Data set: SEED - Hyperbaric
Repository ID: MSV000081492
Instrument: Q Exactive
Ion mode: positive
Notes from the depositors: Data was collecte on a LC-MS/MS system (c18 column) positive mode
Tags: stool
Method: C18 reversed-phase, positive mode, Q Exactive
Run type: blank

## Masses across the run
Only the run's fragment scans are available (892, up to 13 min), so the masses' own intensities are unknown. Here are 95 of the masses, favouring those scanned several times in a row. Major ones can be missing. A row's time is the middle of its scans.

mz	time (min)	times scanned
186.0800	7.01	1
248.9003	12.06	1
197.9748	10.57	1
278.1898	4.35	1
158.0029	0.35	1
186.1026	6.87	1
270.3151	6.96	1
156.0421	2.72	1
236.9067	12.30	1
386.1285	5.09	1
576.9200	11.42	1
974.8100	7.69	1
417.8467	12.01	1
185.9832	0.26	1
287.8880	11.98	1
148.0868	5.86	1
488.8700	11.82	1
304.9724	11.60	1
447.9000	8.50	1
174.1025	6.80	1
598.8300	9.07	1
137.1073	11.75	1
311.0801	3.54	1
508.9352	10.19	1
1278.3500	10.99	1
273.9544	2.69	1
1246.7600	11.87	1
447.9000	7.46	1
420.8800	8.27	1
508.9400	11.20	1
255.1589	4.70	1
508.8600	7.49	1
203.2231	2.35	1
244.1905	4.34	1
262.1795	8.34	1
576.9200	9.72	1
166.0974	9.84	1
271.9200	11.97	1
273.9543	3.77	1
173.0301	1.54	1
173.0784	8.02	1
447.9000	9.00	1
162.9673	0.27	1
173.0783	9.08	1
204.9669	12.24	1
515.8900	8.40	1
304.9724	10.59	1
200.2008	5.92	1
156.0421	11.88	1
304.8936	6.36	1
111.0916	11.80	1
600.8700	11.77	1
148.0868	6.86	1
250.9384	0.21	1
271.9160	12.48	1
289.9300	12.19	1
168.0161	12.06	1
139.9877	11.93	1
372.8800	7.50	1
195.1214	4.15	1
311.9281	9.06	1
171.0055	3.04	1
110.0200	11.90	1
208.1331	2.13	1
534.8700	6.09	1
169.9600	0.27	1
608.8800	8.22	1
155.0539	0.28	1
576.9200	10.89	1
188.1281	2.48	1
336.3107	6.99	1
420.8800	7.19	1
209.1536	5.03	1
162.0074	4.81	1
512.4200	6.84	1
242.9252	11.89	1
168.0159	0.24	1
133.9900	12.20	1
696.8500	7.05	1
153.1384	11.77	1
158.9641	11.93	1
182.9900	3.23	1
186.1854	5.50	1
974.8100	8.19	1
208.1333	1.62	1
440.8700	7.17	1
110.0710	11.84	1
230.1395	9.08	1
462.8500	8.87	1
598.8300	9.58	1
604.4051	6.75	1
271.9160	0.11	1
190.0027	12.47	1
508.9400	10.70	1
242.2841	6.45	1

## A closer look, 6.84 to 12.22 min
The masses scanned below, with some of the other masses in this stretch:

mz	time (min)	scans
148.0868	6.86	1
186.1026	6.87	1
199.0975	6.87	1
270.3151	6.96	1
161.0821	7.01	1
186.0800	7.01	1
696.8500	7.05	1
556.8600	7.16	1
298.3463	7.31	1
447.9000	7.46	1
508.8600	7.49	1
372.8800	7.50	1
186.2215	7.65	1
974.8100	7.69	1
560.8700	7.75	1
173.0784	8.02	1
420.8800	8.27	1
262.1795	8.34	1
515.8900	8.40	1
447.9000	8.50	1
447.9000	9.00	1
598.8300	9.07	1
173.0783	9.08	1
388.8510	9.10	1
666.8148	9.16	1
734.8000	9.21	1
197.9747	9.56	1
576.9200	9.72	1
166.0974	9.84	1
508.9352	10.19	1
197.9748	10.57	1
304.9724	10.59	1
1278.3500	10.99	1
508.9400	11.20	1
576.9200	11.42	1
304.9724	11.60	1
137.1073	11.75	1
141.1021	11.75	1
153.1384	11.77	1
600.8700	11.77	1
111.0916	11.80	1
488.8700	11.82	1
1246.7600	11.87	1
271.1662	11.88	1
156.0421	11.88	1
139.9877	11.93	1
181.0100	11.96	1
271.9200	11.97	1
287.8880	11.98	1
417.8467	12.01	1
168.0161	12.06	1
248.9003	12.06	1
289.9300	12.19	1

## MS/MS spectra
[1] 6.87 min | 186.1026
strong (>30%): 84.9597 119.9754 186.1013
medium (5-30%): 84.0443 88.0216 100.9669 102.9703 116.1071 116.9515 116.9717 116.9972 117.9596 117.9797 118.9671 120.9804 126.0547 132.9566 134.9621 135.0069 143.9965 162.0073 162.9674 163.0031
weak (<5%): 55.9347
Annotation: Not annotated.

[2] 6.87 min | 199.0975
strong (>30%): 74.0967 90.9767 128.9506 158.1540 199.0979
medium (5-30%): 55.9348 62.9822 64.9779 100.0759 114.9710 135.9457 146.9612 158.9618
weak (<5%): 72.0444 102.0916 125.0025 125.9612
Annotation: Not annotated.

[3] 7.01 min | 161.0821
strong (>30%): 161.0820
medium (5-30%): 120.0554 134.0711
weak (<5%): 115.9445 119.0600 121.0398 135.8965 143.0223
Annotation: The ion is C8H9N4+. (p = 0.99).
Assigned peaks:
- 161.0820 = precursor
- 134.0711 = C7H8N3+
- 120.0554 = C6H6N3+
- 119.0600 = C7H7N2+

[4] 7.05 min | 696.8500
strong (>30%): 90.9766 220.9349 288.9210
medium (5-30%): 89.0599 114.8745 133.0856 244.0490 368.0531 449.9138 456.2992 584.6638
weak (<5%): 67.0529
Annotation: Likely inorganic or metal-containing ion. (p = 0.80)

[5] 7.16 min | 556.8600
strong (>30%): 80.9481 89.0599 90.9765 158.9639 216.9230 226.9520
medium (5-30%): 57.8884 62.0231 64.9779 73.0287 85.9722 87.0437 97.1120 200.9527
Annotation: Likely inorganic or metal-containing ion. (p = 0.80)

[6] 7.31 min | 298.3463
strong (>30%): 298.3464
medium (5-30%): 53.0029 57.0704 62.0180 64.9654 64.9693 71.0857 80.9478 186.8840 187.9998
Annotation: The ion is C20H44N+.

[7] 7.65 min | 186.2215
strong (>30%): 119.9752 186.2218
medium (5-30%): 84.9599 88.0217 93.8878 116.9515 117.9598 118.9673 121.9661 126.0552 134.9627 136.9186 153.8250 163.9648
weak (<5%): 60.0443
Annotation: Best ion formula, uncertain: C12H28N+. The call may need more than this one scan. Much of the strong signal is not assigned to this ion.

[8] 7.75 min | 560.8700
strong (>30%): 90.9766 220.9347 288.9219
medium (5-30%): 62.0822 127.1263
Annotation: Likely inorganic or metal-containing ion. (p = 0.80)

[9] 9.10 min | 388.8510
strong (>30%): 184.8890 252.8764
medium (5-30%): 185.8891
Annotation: Likely inorganic or metal-containing ion. (p = 0.80)

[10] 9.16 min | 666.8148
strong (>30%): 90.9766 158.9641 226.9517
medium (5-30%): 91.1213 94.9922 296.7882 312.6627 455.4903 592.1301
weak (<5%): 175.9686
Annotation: Likely inorganic or metal-containing ion. (p = 0.80)

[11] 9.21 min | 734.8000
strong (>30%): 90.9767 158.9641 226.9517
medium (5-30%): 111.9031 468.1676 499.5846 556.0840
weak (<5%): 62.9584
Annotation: Likely salt cluster ion: C8H4O10Cl2F12Na6K+. (p = 0.60)

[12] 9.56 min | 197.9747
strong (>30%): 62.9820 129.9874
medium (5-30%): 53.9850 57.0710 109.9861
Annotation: Likely inorganic or metal-containing ion. (p = 0.65)

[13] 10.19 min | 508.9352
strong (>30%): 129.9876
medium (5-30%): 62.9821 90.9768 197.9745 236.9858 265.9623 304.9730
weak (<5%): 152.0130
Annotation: Likely inorganic or metal-containing ion. (p = 0.80)

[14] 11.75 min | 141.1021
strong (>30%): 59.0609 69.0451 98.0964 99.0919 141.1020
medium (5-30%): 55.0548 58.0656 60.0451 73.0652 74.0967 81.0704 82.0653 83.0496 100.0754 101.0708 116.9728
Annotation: The ion is C7H13N2O+. (p = 0.99).
Assigned peaks:
- 141.1020 = precursor
- 101.0708 = C4H9N2O+
- 100.0754 = C5H10NO+
- 99.0919 = C5H11N2+
- 98.0964 = C6H12N+
- 83.0496 = C5H7O+
- 82.0653 = C5H8N+
- 81.0704 = C6H9+
- 74.0967 = C4H12N+
- 73.0652 = C4H9O+
- 69.0451 = C3H5N2+
- 60.0451 = C2H6NO+
- 59.0609 = C2H7N2+
- 58.0656 = C3H8N+
- 55.0548 = C4H7+

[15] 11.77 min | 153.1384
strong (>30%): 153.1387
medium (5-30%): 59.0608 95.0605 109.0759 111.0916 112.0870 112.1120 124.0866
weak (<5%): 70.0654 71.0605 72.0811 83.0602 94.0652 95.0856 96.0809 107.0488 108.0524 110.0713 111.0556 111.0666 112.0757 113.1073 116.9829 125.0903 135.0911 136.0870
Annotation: The ion is C9H17N2+. (p = 0.96).
Assigned peaks:
- 153.1387 = precursor
- 113.1073 = C6H13N2+
- 112.1120 = C7H14N+
- 111.0916 = C6H11N2+
- 109.0759 = C6H9N2+
- 96.0809 = C6H10N+
- 95.0856 = C7H11+
- 95.0605 = C5H7N2+
- 94.0652 = C6H8N+
- 83.0602 = C4H7N2+
- 72.0811 = C4H10N+
- 71.0605 = C3H7N2+
- 70.0654 = C4H8N+
- 59.0608 = C2H7N2+

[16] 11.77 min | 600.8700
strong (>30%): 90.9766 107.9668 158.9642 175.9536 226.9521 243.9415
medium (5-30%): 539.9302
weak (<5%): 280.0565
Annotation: Likely inorganic or metal-containing ion. (p = 0.80)

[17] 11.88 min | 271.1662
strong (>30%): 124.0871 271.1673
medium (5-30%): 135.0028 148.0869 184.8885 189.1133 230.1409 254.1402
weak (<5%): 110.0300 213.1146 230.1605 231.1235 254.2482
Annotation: Best ion formula, uncertain: C14H19N6+. Another ion of the same compound would help confirm this. (p = 0.88).
Assigned peaks:
- 271.1673 = precursor
- 254.1402 = C14H16N5+
- 230.1409 = C12H16N5+
- 189.1133 = C10H13N4+
- 148.0869 = C8H10N3+
- 124.0871 = C6H10N3+

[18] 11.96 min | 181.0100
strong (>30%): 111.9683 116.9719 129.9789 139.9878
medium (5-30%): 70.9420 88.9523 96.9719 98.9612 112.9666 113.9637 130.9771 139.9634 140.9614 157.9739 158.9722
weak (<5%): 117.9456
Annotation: Likely inorganic or metal-containing ion. (p = 0.80)

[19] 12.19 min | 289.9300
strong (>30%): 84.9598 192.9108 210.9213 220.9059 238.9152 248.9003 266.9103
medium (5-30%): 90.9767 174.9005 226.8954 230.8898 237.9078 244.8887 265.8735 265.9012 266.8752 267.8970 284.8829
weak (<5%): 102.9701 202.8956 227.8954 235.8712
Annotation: Likely inorganic or metal-containing ion. (p = 0.80)

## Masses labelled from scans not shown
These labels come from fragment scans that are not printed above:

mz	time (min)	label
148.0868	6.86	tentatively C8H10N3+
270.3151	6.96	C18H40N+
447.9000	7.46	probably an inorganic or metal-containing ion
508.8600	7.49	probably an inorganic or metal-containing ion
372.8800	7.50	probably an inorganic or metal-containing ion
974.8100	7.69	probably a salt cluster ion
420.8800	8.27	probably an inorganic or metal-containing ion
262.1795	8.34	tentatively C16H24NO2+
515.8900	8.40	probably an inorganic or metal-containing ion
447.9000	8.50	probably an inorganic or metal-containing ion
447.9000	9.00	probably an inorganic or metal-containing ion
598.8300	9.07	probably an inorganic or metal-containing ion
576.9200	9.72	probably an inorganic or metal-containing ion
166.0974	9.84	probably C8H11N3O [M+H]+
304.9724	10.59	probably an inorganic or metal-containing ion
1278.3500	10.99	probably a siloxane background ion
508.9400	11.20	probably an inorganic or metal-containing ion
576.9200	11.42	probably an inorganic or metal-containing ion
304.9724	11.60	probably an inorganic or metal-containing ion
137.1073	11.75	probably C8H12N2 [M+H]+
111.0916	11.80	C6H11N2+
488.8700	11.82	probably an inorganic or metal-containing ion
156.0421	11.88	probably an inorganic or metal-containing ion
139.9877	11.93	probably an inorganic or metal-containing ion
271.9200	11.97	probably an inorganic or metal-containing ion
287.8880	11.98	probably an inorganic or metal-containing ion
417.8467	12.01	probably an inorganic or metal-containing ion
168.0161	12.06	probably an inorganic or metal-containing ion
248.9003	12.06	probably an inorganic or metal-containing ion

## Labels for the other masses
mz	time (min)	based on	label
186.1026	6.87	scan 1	unknown
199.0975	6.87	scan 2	unknown
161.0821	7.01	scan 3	C8H9N4+
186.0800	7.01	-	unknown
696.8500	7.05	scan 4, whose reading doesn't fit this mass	unknown
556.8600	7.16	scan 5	probably an inorganic or metal-containing ion
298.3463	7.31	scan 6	probably C20H44N+
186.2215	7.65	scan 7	tentatively C12H28N+ (the spectrum may be mixed)
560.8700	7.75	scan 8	probably an inorganic or metal-containing ion
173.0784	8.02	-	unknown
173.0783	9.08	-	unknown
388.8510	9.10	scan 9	probably an inorganic or metal-containing ion
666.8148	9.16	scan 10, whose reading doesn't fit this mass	unknown
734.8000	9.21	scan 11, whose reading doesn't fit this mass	unknown
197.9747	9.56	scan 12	probably an inorganic or metal-containing ion
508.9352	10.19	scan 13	probably an inorganic or metal-containing ion
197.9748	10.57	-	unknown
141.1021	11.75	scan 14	C7H13N2O+
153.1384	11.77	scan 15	C9H17N2+
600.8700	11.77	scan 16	probably an inorganic or metal-containing ion
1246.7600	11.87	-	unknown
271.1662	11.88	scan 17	tentatively C14H19N6+
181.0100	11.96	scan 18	probably an inorganic or metal-containing ion
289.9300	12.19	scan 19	probably an inorganic or metal-containing ion